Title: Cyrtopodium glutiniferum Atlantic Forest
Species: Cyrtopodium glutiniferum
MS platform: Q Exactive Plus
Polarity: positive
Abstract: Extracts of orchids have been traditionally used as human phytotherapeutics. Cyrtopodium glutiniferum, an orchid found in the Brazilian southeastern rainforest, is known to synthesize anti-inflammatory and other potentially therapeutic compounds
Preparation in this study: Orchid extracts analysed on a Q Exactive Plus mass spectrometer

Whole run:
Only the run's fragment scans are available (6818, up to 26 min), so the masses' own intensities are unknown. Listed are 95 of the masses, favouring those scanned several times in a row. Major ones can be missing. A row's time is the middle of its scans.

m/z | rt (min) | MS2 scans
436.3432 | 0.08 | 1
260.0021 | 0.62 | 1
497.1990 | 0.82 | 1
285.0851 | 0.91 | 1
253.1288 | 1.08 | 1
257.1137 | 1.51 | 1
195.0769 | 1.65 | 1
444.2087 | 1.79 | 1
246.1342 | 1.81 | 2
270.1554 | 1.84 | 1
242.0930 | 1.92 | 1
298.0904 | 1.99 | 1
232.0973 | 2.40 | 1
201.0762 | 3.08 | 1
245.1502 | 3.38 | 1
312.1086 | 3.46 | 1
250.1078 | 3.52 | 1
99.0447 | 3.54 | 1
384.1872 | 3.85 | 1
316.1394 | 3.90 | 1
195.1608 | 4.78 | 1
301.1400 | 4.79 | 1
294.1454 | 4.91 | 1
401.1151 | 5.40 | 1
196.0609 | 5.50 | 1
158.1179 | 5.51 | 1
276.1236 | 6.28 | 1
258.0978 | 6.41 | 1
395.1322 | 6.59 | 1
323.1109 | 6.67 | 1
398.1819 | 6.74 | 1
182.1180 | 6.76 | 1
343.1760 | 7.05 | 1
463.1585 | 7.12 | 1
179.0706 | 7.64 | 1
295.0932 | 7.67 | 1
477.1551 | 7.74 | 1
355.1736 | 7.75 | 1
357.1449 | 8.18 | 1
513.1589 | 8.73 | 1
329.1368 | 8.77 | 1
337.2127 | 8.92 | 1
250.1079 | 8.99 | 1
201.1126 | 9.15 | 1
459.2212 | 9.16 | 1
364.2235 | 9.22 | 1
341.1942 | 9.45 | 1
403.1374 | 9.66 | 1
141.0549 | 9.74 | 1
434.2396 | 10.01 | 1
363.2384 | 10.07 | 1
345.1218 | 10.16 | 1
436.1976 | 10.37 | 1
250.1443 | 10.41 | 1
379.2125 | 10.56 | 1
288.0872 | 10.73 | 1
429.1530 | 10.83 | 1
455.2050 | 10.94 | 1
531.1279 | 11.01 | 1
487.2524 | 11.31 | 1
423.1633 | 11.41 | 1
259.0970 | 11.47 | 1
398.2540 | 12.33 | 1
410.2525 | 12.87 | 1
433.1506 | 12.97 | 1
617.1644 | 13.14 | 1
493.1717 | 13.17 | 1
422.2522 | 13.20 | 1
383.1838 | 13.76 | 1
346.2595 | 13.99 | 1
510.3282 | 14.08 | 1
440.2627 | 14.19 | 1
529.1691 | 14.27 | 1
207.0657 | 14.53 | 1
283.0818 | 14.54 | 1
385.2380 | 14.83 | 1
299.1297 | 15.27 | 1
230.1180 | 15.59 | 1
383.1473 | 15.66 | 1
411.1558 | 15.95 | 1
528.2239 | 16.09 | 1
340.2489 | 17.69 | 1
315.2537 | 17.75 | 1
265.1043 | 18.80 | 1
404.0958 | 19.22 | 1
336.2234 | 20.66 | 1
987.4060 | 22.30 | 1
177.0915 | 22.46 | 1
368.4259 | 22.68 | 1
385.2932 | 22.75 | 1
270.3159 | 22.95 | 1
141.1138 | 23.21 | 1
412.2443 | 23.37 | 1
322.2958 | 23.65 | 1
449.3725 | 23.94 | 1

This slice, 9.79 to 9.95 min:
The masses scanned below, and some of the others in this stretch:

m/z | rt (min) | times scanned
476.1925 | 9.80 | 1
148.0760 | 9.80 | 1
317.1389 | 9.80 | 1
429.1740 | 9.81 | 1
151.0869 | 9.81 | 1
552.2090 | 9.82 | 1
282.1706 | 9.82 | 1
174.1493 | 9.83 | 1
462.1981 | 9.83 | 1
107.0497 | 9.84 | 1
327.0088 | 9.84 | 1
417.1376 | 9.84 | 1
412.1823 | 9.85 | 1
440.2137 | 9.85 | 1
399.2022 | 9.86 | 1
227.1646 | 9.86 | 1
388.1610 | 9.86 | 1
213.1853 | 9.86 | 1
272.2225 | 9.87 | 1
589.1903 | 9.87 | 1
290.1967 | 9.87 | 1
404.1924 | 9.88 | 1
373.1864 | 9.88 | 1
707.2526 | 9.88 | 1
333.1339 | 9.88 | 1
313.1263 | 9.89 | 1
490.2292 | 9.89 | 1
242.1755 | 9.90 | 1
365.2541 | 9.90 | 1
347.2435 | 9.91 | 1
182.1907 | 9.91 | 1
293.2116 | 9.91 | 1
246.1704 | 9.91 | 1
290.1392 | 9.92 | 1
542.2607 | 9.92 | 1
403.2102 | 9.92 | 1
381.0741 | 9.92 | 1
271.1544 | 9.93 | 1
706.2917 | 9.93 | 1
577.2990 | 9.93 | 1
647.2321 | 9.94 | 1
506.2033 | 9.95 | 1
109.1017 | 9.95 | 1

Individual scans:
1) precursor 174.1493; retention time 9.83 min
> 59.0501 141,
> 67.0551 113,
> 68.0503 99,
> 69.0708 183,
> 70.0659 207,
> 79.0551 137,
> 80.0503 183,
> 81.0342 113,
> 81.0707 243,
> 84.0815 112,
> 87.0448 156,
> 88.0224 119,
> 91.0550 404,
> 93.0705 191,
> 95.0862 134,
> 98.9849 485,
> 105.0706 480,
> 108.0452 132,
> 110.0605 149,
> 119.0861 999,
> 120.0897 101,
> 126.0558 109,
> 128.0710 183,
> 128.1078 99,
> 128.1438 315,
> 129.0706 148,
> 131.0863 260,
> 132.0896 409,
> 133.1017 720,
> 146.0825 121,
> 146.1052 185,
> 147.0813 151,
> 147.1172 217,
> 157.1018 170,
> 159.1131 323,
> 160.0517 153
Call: C9H20NO2+; most likely C9H19NO2 as [M+H]+. No structure assigned.

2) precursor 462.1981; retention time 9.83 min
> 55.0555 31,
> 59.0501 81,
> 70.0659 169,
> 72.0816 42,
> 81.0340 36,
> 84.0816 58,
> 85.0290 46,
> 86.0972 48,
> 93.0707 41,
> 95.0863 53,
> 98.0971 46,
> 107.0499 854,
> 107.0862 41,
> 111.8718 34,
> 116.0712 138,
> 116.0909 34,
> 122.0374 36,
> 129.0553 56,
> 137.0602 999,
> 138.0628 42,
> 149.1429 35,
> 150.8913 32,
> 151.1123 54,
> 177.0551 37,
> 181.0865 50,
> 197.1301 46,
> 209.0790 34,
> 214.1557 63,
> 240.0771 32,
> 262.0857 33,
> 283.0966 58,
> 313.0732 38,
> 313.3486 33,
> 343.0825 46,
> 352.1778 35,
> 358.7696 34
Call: C20H32NO11+; most likely C20H28O11 as [M+NH4]+. No structure assigned.
Peaks:
- 59.0501: C3H7O+
- 85.0290: C4H5O2+
- 93.0707: C7H9+
- 95.0863: C7H11+
- 107.0499: C7H7O+
- 107.0862: C8H11+
- 129.0553: C6H9O3+
- 137.0602: C8H9O2+
- 151.1123: C10H15O+
- 181.0865: C10H13O3+

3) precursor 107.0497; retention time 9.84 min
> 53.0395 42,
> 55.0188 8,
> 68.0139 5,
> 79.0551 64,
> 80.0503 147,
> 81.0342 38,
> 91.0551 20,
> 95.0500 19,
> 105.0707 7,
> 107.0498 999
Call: Ion formula C7H7O+; adduct and structure open. May be an in-source fragment.

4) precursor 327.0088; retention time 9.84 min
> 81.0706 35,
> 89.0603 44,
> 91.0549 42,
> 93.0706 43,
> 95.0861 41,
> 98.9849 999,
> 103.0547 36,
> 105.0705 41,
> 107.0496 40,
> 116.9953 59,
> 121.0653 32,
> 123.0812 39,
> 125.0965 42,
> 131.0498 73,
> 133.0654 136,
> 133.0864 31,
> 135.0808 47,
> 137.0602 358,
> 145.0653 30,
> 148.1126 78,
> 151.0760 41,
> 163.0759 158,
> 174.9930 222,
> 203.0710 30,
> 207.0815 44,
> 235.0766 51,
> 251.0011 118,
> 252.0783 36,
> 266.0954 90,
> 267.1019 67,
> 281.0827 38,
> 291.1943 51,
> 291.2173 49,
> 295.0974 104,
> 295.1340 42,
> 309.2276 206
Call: Ion formula probably C9H19Cl3O4P+. The call may need more than this one scan.

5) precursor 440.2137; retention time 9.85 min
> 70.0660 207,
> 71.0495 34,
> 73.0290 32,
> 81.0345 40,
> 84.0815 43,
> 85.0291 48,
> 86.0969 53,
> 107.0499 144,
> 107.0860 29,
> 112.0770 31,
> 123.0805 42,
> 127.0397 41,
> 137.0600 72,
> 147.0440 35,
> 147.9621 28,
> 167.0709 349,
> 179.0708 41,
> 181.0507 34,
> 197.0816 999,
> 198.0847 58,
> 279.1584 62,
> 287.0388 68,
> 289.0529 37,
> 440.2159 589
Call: Ion formula probably C18H34NO11+.
Peaks:
- 85.0291: C4H5O2+
- 107.0499: C7H7O+
- 123.0805: C8H11O+
- 127.0397: C6H7O3+
- 137.0600: C8H9O2+
- 167.0709: C9H11O3+
- 179.0708: C10H11O3+
- 197.0816: C10H13O4+
- 440.2159: C18H34NO11+ (precursor)

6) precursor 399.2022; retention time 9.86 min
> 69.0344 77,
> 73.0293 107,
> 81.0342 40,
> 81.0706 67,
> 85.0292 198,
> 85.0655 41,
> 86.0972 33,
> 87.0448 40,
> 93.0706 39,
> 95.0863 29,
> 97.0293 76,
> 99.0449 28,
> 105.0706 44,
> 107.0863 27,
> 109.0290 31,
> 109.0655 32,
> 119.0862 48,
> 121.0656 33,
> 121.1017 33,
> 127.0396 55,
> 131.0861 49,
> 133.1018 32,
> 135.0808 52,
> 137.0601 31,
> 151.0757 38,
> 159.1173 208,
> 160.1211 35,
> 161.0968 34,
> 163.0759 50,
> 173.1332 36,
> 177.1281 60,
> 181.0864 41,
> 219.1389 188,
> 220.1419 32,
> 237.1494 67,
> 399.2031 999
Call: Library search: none. No confident formula. Mass differences fit C6H10O5 to 237.1494, C6H12O6 to 219.1389. Low-mass fragments fit 173.1332 C13H17+, 159.1173 C12H15+, 135.0808 C9H11O+, 133.1018 C10H13+, 131.0861 C10H11+, 127.0396 C6H7O3+, 121.1017 C9H13+, 121.0656 C8H9O+, 119.0862 C9H11+, 109.0655 C7H9O+, 109.0290 C6H5O2+, 107.0863 C8H11+, 105.0706 C8H9+, 99.0449 C5H7O2+, 97.0293 C5H5O2+, 95.0863 C7H11+, 93.0706 C7H9+, 87.0448 C4H7O2+, 86.0972 C5H12N+, 85.0655 C5H9O+, 85.0292 C4H5O2+, 81.0706 C6H9+, 81.0342 C5H5O+.

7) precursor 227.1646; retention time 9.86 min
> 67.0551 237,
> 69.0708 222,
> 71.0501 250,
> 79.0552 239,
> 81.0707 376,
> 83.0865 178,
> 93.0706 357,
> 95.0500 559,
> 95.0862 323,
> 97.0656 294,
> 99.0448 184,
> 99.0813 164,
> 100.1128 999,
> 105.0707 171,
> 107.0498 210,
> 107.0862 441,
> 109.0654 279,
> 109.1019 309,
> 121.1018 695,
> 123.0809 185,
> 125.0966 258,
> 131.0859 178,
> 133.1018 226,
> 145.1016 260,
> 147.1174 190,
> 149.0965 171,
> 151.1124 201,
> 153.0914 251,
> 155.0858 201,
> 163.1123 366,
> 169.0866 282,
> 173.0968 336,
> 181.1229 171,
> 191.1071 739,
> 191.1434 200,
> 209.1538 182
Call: C13H23O3+; most likely C13H22O3 as [M+H]+. No structure assigned.
Peaks:
- 67.0551: C5H7+
- 69.0708: C5H9+
- 71.0501: C4H7O+
- 79.0552: C6H7+
- 81.0707: C6H9+
- 83.0865: C6H11+
- 93.0706: C7H9+
- 95.0500: C6H7O+
- 95.0862: C7H11+
- 97.0656: C6H9O+
- 99.0448: C5H7O2+
- 99.0813: C6H11O+
- 105.0707: C8H9+
- 107.0498: C7H7O+
- 107.0862: C8H11+
- 109.0654: C7H9O+
- 109.1019: C8H13+
- 121.1018: C9H13+
- 123.0809: C8H11O+
- 125.0966: C8H13O+
- 131.0859: C10H11+
- 133.1018: C10H13+
- 145.1016: C11H13+
- 147.1174: C11H15+
- 149.0965: C10H13O+
- 151.1124: C10H15O+ (loss of C3H8O2)
- 153.0914: C9H13O2+ (loss of C4H10O)
- 163.1123: C11H15O+
- 169.0866: C9H13O3+ (loss of C4H10)
- 181.1229: C11H17O2+ (loss of C2H6O)
- 191.1434: C13H19O+ (loss of 2 H2O)
- 209.1538: C13H21O2+ (loss of H2O)

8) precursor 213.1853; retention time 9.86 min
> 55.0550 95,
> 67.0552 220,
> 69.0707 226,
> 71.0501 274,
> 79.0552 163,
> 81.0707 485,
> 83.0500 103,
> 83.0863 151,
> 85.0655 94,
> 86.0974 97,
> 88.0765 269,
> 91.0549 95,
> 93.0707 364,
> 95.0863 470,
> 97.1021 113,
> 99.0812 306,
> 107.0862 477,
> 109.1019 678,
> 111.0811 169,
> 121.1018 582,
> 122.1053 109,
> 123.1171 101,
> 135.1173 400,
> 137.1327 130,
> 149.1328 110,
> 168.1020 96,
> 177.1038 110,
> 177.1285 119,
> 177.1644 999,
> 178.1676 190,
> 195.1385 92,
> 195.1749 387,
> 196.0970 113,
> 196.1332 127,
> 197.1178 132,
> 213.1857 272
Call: C13H25O2+; most likely C13H24O2 as [M+H]+. No structure assigned.
Peaks:
- 55.0550: C4H7+
- 67.0552: C5H7+
- 69.0707: C5H9+
- 71.0501: C4H7O+
- 79.0552: C6H7+
- 81.0707: C6H9+
- 83.0500: C5H7O+
- 83.0863: C6H11+
- 85.0655: C5H9O+
- 91.0549: C7H7+
- 93.0707: C7H9+
- 95.0863: C7H11+
- 97.1021: C7H13+
- 99.0812: C6H11O+
- 107.0862: C8H11+
- 109.1019: C8H13+
- 111.0811: C7H11O+
- 123.1171: C9H15+ (loss of C4H10O2)
- 135.1173: C10H15+
- 137.1327: C10H17+ (loss of C3H8O2)
- 149.1328: C11H17+
- 177.1644: C13H21+ (loss of 2 H2O)
- 195.1749: C13H23O+ (loss of H2O)
- 213.1857: C13H25O2+ (precursor)

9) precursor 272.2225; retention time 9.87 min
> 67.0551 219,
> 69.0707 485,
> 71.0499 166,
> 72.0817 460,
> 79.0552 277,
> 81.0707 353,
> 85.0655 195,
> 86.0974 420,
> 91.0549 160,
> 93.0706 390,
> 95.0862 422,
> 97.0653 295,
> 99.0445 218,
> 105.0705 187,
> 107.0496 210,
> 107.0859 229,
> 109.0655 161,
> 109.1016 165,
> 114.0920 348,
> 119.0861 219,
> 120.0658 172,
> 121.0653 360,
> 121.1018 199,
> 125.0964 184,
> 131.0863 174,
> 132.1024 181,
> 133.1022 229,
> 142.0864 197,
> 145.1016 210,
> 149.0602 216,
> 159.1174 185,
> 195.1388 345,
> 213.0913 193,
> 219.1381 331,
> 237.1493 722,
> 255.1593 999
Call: Ion formula probably C15H30NO3+. A better scan would help confirm this.
Peaks:
- 67.0551: C5H7+
- 69.0707: C5H9+
- 71.0499: C4H7O+
- 79.0552: C6H7+
- 81.0707: C6H9+
- 85.0655: C5H9O+
- 91.0549: C7H7+
- 93.0706: C7H9+
- 95.0862: C7H11+
- 97.0653: C6H9O+
- 99.0445: C5H7O2+
- 105.0705: C8H9+
- 107.0496: C7H7O+
- 107.0859: C8H11+
- 109.0655: C7H9O+
- 109.1016: C8H13+
- 119.0861: C9H11+
- 121.0653: C8H9O+
- 121.1018: C9H13+
- 125.0964: C8H13O+
- 131.0863: C10H11+
- 133.1022: C10H13+
- 145.1016: C11H13+
- 159.1174: C12H15+
- 195.1388: C12H19O2+

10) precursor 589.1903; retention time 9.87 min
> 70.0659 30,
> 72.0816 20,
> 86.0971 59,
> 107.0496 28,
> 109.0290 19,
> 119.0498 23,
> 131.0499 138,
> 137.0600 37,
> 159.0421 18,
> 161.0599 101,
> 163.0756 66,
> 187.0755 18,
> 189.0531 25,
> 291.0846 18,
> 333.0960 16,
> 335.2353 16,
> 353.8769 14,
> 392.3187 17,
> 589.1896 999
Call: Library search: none. No confident formula. Low-mass fragments fit 109.0290 C6H5O2+, 107.0496 C7H7O+, 86.0971 C5H12N+, 72.0816 C4H10N+, 70.0659 C4H8N+.

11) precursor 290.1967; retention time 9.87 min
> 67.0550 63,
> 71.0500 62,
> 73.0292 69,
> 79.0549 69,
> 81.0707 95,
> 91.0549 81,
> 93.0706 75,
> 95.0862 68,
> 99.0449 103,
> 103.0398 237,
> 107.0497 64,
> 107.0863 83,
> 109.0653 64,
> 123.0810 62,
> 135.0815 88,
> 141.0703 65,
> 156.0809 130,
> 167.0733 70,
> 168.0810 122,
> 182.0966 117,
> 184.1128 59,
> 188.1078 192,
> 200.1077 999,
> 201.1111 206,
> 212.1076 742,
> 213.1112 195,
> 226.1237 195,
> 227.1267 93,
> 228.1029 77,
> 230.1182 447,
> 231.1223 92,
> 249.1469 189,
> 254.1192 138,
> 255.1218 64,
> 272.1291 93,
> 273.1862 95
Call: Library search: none. No confident formula. Low-mass fragments fit 103.0398 C4H7O3+, 99.0449 C5H7O2+, 95.0862 C7H11+, 81.0707 C6H9+, 79.0549 C6H7+, 73.0292 C3H5O2+, 71.0500 C4H7O+, 67.0550 C5H7+.

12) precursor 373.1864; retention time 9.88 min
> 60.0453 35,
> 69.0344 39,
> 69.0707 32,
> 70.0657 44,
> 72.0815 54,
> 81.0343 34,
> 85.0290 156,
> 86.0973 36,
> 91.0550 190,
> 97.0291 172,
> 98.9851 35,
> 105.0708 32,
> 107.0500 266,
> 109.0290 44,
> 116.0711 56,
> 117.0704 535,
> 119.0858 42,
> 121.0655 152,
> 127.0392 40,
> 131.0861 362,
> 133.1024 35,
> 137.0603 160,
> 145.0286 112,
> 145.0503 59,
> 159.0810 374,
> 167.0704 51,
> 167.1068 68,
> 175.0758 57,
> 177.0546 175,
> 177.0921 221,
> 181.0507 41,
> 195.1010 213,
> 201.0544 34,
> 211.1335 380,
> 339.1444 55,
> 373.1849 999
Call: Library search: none. No confident formula. Mass differences fit C6H10O5 to 211.1335. Low-mass fragments fit 159.0810 C11H11O+, 145.0503 C6H9O4+, 131.0861 C10H11+, 127.0392 C6H7O3+, 121.0655 C8H9O+, 119.0858 C9H11+, 117.0704 C9H9+, 116.0711 C5H10NO2+, 109.0290 C6H5O2+, 107.0500 C7H7O+, 105.0708 C8H9+, 97.0291 C5H5O2+, 91.0550 C7H7+, 86.0973 C5H12N+, 85.0290 C4H5O2+, 81.0343 C5H5O+, 72.0815 C4H10N+, 70.0657 C4H8N+, 69.0707 C5H9+.

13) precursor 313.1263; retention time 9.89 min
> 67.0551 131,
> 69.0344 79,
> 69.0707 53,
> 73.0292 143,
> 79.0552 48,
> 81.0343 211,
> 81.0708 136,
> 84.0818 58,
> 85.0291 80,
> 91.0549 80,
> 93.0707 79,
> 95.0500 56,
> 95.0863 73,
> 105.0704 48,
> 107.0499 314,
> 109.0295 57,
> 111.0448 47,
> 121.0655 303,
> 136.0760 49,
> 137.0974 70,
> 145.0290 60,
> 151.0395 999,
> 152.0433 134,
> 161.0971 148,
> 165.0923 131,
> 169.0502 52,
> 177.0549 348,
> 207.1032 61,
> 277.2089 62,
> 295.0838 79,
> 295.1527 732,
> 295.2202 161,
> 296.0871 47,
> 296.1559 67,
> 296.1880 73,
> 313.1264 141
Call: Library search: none. No confident formula. Low-mass fragments fit 121.0655 C8H9O+, 107.0499 C7H7O+, 95.0863 C7H11+, 95.0500 C6H7O+, 93.0707 C7H9+, 91.0549 C7H7+, 85.0291 C4H5O2+, 81.0708 C6H9+, 81.0343 C5H5O+, 73.0292 C3H5O2+, 69.0707 C5H9+.

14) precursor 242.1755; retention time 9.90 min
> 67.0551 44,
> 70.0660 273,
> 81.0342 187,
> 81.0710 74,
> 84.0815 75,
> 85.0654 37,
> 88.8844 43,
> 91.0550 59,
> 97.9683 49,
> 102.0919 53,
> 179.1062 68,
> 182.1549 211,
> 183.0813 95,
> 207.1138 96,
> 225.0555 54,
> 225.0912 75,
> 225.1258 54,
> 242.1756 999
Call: C13H24NO3+; most likely C13H23NO3 as [M+H]+. No structure assigned.
Peaks:
- 67.0551: C5H7+
- 70.0660: C4H8N+
- 81.0342: C5H5O+
- 81.0710: C6H9+
- 84.0815: C5H10N+
- 85.0654: C5H9O+
- 91.0550: C7H7+
- 102.0919: C5H12NO+
- 182.1549: C11H20NO+ (loss of C2H4O2)
- 242.1756: C13H24NO3+ (precursor)

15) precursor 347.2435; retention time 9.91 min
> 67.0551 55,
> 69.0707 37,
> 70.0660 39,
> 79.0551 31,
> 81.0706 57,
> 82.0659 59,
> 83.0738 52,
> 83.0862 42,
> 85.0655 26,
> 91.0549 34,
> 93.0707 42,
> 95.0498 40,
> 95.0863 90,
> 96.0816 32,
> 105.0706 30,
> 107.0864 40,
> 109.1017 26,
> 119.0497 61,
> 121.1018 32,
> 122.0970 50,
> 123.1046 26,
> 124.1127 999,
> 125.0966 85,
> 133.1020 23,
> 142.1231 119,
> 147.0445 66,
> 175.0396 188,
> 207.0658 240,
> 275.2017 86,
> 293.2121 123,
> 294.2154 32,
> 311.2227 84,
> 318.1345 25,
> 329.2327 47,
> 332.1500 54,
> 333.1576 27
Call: Ion formula C18H35O6+; adduct and structure open. Another ion of the same compound would help confirm this. Some main peaks are unassigned, so the spectrum may be mixed.

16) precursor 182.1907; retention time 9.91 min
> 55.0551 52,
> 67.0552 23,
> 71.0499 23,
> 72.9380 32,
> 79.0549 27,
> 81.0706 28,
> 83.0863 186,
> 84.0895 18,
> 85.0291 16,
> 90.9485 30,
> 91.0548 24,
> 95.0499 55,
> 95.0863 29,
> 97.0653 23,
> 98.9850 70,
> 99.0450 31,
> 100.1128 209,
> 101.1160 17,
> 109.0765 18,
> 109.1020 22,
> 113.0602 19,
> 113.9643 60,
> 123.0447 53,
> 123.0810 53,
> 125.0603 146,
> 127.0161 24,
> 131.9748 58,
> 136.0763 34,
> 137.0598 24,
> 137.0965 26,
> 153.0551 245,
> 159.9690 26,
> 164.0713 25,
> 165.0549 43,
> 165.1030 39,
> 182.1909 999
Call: Ion formula C12H24N+; adduct and structure open.

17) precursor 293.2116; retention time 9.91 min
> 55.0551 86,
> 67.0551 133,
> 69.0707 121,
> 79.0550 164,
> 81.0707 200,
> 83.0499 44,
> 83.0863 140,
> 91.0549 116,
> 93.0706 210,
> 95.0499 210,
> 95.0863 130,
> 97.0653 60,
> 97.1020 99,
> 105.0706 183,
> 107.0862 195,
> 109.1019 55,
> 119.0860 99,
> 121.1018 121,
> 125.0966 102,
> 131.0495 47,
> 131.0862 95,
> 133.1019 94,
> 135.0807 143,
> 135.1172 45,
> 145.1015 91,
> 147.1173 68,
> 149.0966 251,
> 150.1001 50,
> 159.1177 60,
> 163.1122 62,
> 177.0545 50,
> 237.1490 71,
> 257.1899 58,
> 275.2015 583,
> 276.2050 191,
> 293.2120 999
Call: Ion formula C18H29O3+; adduct and structure open. Class: Fatty Acyls.
Peaks:
- 55.0551: C4H7+
- 67.0551: C5H7+
- 69.0707: C5H9+
- 79.0550: C6H7+
- 81.0707: C6H9+
- 83.0499: C5H7O+
- 83.0863: C6H11+
- 91.0549: C7H7+
- 93.0706: C7H9+
- 95.0499: C6H7O+
- 95.0863: C7H11+
- 97.0653: C6H9O+
- 97.1020: C7H13+
- 105.0706: C8H9+
- 107.0862: C8H11+
- 109.1019: C8H13+
- 119.0860: C9H11+
- 121.1018: C9H13+
- 125.0966: C8H13O+
- 131.0495: C9H7O+
- 131.0862: C10H11+
- 133.1019: C10H13+
- 135.0807: C9H11O+
- 135.1172: C10H15+
- 145.1015: C11H13+
- 147.1173: C11H15+
- 149.0966: C10H13O+
- 159.1177: C12H15+
- 163.1122: C11H15O+
- 237.1490: C14H21O3+ (loss of C4H8)
- 275.2015: C18H27O2+ (loss of H2O)
- 293.2120: C18H29O3+ (precursor)

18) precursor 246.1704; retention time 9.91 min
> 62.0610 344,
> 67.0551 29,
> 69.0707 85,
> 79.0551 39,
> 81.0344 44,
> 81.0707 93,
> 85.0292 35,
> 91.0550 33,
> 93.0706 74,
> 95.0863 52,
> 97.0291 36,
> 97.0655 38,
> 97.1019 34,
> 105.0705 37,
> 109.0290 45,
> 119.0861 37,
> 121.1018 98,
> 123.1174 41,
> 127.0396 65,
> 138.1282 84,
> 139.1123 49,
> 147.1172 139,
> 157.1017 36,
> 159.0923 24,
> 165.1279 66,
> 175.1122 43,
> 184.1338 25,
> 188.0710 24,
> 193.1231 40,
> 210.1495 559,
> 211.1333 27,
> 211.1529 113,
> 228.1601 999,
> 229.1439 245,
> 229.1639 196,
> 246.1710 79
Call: Ion formula C12H24NO4+; adduct and structure open.
Peaks:
- 62.0610: C2H8NO+
- 69.0707: C5H9+
- 81.0344: C5H5O+
- 81.0707: C6H9+
- 93.0706: C7H9+
- 95.0863: C7H11+
- 109.0290: C6H5O2+
- 121.1018: C9H13+
- 123.1174: C9H15+
- 127.0396: C6H7O3+
- 138.1282: C9H16N+
- 139.1123: C9H15O+
- 147.1172: C11H15+
- 165.1279: C11H17O+
- 175.1122: C12H15O+
- 210.1495: C12H20NO2+ (loss of 2 H2O)
- 228.1601: C12H22NO3+ (loss of H2O)
- 229.1439: C12H21O4+ (loss of NH3)
- 246.1710: C12H24NO4+ (precursor)

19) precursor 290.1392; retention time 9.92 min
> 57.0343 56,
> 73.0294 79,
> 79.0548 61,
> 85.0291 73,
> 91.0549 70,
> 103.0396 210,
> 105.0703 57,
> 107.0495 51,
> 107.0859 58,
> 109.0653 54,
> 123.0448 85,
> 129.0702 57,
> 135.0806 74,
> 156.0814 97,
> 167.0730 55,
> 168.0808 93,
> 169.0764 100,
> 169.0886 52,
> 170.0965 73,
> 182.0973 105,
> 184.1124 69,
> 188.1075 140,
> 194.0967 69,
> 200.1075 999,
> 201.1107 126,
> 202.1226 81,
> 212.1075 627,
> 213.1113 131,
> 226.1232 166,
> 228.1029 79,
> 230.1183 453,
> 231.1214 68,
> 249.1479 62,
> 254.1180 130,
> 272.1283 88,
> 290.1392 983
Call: Ion formula C16H20NO4+; adduct and structure open.
Peaks:
- 57.0343: C3H5O+
- 73.0294: C3H5O2+
- 79.0548: C6H7+
- 85.0291: C4H5O2+
- 91.0549: C7H7+
- 103.0396: C4H7O3+
- 105.0703: C8H9+
- 107.0495: C7H7O+
- 107.0859: C8H11+
- 109.0653: C7H9O+
- 123.0448: C7H7O2+
- 129.0702: C10H9+
- 135.0806: C9H11O+
- 156.0814: C11H10N+
- 168.0808: C12H10N+
- 170.0965: C12H12N+
- 182.0973: C13H12N+
- 184.1124: C13H14N+
- 188.1075: C12H14NO+
- 194.0967: C14H12N+
- 200.1075: C13H14NO+ (loss of C3H6O3)
- 212.1075: C14H14NO+ (loss of C2H6O3)
- 226.1232: C15H16NO+ (loss of CH2O2 + H2O)
- 228.1029: C14H14NO2+ (loss of C2H6O2)
- 230.1183: C14H16NO2+ (loss of C2H4O2)
- 254.1180: C16H16NO2+ (loss of 2 H2O)
- 290.1392: C16H20NO4+ (precursor)

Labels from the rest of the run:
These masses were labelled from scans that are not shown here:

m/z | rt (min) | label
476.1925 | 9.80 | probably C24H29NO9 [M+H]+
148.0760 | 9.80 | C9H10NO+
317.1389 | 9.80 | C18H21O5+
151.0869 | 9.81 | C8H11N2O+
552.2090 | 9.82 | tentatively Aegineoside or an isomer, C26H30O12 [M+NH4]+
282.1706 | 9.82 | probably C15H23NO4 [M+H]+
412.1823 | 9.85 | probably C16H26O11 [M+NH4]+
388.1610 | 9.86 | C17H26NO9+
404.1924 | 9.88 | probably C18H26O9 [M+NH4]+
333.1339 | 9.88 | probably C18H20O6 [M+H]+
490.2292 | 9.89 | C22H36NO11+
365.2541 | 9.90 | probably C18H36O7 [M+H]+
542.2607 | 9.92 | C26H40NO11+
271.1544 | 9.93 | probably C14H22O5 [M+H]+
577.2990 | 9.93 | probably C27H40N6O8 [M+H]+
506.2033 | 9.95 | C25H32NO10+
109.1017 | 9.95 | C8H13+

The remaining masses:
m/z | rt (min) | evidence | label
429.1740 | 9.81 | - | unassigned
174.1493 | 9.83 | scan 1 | probably C9H19NO2 [M+H]+
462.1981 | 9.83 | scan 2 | probably C20H28O11 [M+NH4]+
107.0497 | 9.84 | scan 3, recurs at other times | probably C7H7O+ (perhaps background, or a peak's tail)
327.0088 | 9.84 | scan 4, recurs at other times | tentatively C9H19Cl3O4P+ (perhaps background, or a peak's tail)
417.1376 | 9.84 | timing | probably [M+Na]+ of the molecule that gives 412.1823 (C16H26O11)
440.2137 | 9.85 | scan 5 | tentatively C18H34NO11+
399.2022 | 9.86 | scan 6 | unassigned
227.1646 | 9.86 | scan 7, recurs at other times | probably C13H22O3 [M+H]+ (perhaps background, or a peak's tail)
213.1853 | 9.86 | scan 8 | probably C13H24O2 [M+H]+
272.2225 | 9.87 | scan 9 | tentatively C15H30NO3+
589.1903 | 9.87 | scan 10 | unassigned
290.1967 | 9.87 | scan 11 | unassigned
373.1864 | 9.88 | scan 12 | unassigned
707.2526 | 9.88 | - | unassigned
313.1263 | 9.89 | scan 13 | unassigned
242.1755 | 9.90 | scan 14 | probably C13H23NO3 [M+H]+
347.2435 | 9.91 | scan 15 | probably C18H35O6+ (the spectrum may be mixed)
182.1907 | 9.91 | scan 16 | probably C12H24N+
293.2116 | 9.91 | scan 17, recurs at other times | C18H29O3+ (perhaps background, or a peak's tail)
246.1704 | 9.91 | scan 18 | C12H24NO4+
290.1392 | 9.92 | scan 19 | C16H20NO4+
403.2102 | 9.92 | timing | probably [M+K]+ of the molecule that gives 365.2541 (C18H36O7)
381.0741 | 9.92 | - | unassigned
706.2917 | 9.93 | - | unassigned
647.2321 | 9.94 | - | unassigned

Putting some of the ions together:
- At 9.85 min, 2 masses probably come from one molecule, C16H26O11: 412.1823 [M+NH4]+ and 417.1376 [M+Na]+.
- At 9.90 min, 2 masses probably come from one molecule, C18H36O7: 365.2541 [M+H]+ and 403.2102 [M+K]+.